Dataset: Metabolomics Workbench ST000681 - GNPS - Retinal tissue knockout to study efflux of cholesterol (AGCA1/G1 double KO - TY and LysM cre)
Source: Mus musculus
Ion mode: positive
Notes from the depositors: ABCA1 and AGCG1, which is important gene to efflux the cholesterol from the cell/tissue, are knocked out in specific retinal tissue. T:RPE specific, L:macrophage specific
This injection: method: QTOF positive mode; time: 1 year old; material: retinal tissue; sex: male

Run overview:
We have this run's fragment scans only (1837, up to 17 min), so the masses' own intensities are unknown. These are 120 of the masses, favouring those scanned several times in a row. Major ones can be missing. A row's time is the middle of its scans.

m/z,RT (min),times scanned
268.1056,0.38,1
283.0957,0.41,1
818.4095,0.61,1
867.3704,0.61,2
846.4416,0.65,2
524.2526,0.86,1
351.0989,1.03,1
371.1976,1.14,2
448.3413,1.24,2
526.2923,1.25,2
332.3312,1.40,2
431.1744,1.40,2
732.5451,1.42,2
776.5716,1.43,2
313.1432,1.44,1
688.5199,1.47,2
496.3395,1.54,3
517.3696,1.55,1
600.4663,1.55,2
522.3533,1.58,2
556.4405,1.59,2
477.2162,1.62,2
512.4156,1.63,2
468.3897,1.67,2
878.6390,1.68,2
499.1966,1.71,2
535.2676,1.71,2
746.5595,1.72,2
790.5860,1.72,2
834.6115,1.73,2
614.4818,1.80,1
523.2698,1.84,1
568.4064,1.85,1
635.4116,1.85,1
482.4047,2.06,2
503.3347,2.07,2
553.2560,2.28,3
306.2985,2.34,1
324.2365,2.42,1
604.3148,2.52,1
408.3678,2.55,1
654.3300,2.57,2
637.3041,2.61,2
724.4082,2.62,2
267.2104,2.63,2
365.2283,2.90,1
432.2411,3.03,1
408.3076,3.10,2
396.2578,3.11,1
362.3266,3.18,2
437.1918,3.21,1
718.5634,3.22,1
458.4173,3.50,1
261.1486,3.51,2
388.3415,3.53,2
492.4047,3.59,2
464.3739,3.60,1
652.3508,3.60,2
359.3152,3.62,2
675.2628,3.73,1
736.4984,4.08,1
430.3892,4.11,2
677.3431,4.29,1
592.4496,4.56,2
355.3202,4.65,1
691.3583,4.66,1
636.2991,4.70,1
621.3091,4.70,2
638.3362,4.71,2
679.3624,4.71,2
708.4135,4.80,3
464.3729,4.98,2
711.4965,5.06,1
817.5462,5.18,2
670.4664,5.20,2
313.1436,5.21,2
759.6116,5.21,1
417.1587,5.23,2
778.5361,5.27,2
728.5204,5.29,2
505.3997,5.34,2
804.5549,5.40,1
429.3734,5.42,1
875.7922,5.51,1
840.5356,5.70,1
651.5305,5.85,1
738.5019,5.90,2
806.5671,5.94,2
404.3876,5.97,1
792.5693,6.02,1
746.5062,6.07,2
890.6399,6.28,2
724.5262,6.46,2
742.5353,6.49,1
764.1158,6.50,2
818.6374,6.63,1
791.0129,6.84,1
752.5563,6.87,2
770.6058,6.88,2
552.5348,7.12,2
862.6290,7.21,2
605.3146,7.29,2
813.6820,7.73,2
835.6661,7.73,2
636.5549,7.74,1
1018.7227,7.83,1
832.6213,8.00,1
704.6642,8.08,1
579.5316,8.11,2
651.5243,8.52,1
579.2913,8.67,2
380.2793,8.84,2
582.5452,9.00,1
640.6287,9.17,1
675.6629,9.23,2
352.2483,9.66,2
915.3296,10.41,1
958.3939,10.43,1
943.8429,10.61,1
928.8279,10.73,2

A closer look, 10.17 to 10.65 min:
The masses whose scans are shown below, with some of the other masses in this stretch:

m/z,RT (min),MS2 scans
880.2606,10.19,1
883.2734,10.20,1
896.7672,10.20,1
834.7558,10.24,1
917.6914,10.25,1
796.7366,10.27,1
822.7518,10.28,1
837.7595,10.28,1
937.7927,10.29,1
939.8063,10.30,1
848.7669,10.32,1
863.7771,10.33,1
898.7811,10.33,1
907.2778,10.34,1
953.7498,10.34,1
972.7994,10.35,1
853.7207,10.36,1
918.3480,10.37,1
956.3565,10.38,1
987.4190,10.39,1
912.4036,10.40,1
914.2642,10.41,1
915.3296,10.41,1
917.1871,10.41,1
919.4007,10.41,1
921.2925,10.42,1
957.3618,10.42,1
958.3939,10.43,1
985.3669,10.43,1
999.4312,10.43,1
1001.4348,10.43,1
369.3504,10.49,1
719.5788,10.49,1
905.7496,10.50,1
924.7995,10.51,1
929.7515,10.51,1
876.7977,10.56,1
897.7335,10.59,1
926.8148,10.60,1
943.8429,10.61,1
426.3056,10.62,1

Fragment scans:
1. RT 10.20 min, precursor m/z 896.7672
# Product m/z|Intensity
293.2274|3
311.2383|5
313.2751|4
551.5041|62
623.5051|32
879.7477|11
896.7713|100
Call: triacylglycerol; TG 54:6; C57H98O6; [M+NH4]+.
Peak formulas, by exact mass: m/z 896.7713 C57H102NO6+ (precursor) | m/z 879.7477 C57H99O6+ (NH3 lost) | m/z 623.5051 C41H67O4+ | m/z 551.5041 C35H67O4+ | m/z 313.2751 C19H37O3+ | m/z 311.2383 C22H31O+ | m/z 293.2274 C22H29+

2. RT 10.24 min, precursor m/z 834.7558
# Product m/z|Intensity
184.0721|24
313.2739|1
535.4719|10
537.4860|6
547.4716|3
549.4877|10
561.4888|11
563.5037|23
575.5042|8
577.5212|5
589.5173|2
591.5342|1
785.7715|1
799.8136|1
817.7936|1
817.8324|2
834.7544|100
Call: Lipid: TG 49:2 (C52H96O6, [M+NH4]+). Only the total of carbons and double bonds is known.
Peak formulas, by exact mass: m/z 834.7544 C52H100NO6+ (precursor) | m/z 591.5342 C38H71O4+ | m/z 589.5173 C38H69O4+ | m/z 577.5212 C37H69O4+ | m/z 575.5042 C37H67O4+ | m/z 563.5037 C36H67O4+ | m/z 561.4888 C36H65O4+ | m/z 549.4877 C35H65O4+ | m/z 547.4716 C35H63O4+ | m/z 537.4860 C34H65O4+ | m/z 535.4719 C34H63O4+ | m/z 313.2739 C19H37O3+

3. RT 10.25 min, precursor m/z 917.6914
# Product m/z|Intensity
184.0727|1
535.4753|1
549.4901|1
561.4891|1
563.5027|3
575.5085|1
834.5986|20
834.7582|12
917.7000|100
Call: Elutes with scan 1, and the two masses fit one molecule, C57H98O6, as [M+NH4]+ there and [M+K]+ here. So this ion is probably C57H98KO6+.

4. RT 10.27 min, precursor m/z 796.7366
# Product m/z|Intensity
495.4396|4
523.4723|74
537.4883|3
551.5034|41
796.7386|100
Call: Lipid: TG 46:0 (C49H94O6, [M+NH4]+). Sum composition; the individual chains are not resolved.
Peak formulas, by exact mass: m/z 796.7386 C49H98NO6+ (precursor) | m/z 551.5034 C35H67O4+ | m/z 537.4883 C34H65O4+ | m/z 523.4723 C33H63O4+ | m/z 495.4396 C31H59O4+

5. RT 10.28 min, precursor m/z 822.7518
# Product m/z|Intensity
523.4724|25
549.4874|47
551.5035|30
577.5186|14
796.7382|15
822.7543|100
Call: Ion formula C51H100NO6+; adduct and structure open. (p = 1.00). Likely class: Glycerolipids.
Peak formulas, by exact mass: m/z 822.7543 C51H100NO6+ (precursor) | m/z 796.7382 C49H98NO6+ (C2H2 lost) | m/z 577.5186 C37H69O4+ | m/z 551.5035 C35H67O4+ | m/z 549.4874 C35H65O4+ | m/z 523.4724 C33H63O4+

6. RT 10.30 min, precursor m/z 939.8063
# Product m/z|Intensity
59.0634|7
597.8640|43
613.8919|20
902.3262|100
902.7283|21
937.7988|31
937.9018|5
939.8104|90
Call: Best ion formula, uncertain: C59H107N2O6+. This ion alone may not settle the call. Much of the strong signal is not assigned to this ion.

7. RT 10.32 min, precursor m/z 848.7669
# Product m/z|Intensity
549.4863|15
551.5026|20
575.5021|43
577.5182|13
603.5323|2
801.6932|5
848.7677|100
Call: Lipid: TG 50:2 (C53H98O6, [M+NH4]+).
Peak formulas, by exact mass: m/z 848.7677 C53H102NO6+ (precursor) | m/z 603.5323 C39H71O4+ | m/z 577.5182 C37H69O4+ | m/z 575.5021 C37H67O4+ | m/z 551.5026 C35H67O4+ | m/z 549.4863 C35H65O4+

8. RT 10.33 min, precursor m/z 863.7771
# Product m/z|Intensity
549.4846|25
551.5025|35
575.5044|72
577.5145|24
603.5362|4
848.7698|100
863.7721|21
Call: Best ion formula, uncertain: C53H103N2O6+. This ion alone may not settle the call. (p = 0.53).
Peak formulas, by exact mass: m/z 577.5145 C32H69N2O6+ | m/z 551.5025 C35H67O4+ | m/z 549.4846 C30H65N2O6+

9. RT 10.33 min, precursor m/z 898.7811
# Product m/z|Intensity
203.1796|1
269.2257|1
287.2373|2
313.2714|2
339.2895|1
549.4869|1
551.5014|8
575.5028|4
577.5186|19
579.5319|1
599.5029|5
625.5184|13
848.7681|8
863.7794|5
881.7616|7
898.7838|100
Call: Ion formula C57H104NO6+; adduct and structure open. (p = 1.00). Likely class: Glycerolipids.
Peak formulas, by exact mass: m/z 898.7838 C57H104NO6+ (precursor) | m/z 881.7616 C57H101O6+ (NH3 lost) | m/z 863.7794 C57H101NO4+• | m/z 848.7681 C53H102NO6+ (C4H2 lost) | m/z 625.5184 C41H69O4+ | m/z 599.5029 C39H67O4+ | m/z 579.5319 C37H71O4+ | m/z 577.5186 C37H69O4+ | m/z 575.5028 C37H67O4+ | m/z 551.5014 C35H67O4+ | m/z 549.4869 C35H65O4+ | m/z 339.2895 C21H39O3+ | m/z 287.2373 C20H31O+ | m/z 269.2257 C20H29+ | m/z 203.1796 C15H23+

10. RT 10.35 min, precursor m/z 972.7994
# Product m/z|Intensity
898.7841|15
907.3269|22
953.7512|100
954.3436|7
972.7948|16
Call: Ion formula C63H106NO6+; adduct and structure open. Much of the strong signal is not assigned to this ion.

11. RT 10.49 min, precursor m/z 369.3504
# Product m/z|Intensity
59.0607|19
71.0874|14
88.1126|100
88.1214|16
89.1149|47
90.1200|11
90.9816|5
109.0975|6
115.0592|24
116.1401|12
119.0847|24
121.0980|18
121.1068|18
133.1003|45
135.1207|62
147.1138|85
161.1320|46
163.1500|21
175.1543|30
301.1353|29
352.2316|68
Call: Ion formula C27H45+; adduct and structure open. A better scan would help confirm this.

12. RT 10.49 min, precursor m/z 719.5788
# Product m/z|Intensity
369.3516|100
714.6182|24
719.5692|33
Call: Probably CE 22:6, C49H76O2, as [M+Na]+. (p = 0.82)

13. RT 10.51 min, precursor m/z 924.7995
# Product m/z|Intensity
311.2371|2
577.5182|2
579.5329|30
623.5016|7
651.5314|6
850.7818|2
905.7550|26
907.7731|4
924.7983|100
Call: Lipid: TG 56:6 (C59H102O6, [M+NH4]+).
Peak formulas, by exact mass: m/z 924.7983 C59H106NO6+ (precursor) | m/z 907.7731 C59H103O6+ (NH3 lost) | m/z 651.5314 C43H71O4+ | m/z 623.5016 C41H67O4+ | m/z 579.5329 C37H71O4+ | m/z 577.5182 C37H69O4+ | m/z 311.2371 C22H31O+

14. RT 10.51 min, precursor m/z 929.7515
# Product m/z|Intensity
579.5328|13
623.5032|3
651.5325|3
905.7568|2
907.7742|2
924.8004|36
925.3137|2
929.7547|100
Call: Appears at about the same time as scan 13, and the two masses fit one molecule, C59H102O6, as [M+NH4]+ there and [M+Na]+ here. That would make the ion C59H102NaO6+.

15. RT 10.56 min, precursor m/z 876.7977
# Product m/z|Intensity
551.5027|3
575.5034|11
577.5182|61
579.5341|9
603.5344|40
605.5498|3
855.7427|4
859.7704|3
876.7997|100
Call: Lipid: TG 52:2 (C55H102O6, [M+NH4]+). Only the total of carbons and double bonds is known.
Peak formulas, by exact mass: m/z 876.7997 C55H106NO6+ (precursor) | m/z 859.7704 C55H103O6+ (NH3 lost) | m/z 605.5498 C39H73O4+ | m/z 603.5344 C39H71O4+ | m/z 579.5341 C37H71O4+ | m/z 577.5182 C37H69O4+ | m/z 575.5034 C37H67O4+ | m/z 551.5027 C35H67O4+

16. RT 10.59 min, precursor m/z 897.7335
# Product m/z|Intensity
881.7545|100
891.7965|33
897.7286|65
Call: Appears at about the same time as scan 15, and the two masses fit one molecule, C55H102O6, as [M+NH4]+ there and [M+K]+ here. The ion is then C55H102KO6+.

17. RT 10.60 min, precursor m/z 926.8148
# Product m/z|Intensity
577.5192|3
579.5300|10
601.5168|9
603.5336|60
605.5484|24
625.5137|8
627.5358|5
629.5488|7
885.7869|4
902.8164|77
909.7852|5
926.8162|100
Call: Ion formula C59H108NO6+; adduct and structure open. A better scan would help confirm this.

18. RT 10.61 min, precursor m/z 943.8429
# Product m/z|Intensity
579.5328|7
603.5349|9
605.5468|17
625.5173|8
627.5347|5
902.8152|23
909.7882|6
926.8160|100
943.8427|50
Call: Best ion formula, uncertain: C59H111N2O6+. This ion alone may not settle the call. (p = 0.89).
Peak formulas, by exact mass: m/z 943.8427 C59H111N2O6+ (precursor) | m/z 926.8160 C59H108NO6+ (NH3 lost) | m/z 902.8152 C57H108NO6+ (C2H3N lost) | m/z 625.5173 C36H69N2O6+ | m/z 605.5468 C34H73N2O6+ | m/z 579.5328 C37H71O4+

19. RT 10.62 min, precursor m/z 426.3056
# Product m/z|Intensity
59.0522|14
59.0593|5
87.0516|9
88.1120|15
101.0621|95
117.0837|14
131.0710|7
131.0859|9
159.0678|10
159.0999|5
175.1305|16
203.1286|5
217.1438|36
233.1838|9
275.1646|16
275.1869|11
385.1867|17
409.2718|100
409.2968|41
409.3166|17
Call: Low-mass fragments fit 131.0859 C10H11+, 88.1120 C5H14N+. Formula: undetermined. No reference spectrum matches.

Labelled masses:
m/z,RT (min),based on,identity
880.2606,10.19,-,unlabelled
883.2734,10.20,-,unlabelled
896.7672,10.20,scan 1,"TG 54:6, C57H98O6 [M+NH4]+"
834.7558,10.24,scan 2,"TG 49:2, C52H96O6 [M+NH4]+"
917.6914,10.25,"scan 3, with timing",probably [M+K]+ of the molecule that gives 896.7672 (TG 54:6)
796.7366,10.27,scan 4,"TG 46:0, C49H94O6 [M+NH4]+"
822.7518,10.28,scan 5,C51H100NO6+
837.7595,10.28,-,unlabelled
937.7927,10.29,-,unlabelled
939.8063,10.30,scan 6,tentatively C59H107N2O6+ (the spectrum may be mixed)
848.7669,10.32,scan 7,"TG 50:2, C53H98O6 [M+NH4]+"
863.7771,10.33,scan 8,tentatively C53H103N2O6+
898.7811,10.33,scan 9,C57H104NO6+
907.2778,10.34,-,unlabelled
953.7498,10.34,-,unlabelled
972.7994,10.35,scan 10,probably C63H106NO6+ (the spectrum may be mixed)
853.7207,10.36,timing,probably [M+Na]+ of the molecule that gives 848.7669 (TG 50:2)
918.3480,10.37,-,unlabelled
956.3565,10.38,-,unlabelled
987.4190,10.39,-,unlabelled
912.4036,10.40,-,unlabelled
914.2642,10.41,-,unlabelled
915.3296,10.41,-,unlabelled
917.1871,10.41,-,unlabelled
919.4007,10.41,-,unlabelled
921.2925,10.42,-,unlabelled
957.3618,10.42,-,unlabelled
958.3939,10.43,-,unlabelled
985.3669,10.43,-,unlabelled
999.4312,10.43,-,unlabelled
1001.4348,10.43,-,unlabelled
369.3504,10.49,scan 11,probably C27H45+
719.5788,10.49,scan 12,"likely CE 22:6, C49H76O2 [M+Na]+"
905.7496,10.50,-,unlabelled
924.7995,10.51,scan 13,"TG 56:6, C59H102O6 [M+NH4]+"
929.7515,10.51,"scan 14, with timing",probably [M+Na]+ of the molecule that gives 924.7995 (TG 56:6)
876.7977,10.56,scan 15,"TG 52:2, C55H102O6 [M+NH4]+"
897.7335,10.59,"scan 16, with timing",probably [M+K]+ of the molecule that gives 876.7977 (TG 52:2)
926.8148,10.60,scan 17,probably C59H108NO6+
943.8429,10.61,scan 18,tentatively C59H111N2O6+
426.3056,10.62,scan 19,unlabelled

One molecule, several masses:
- At 10.20 min, 2 masses probably come from one molecule, TG 54:6 (C57H98O6): 896.7672 [M+NH4]+ and 917.6914 [M+K]+.
- At 10.32 min, 2 masses probably come from one molecule, TG 50:2 (C53H98O6): 848.7669 [M+NH4]+ and 853.7207 [M+Na]+.
- At 10.51 min, 2 masses probably come from one molecule, TG 56:6 (C59H102O6): 924.7995 [M+NH4]+ and 929.7515 [M+Na]+.
- At 10.56 min, 2 masses probably come from one molecule, TG 52:2 (C55H102O6): 876.7977 [M+NH4]+ and 897.7335 [M+K]+.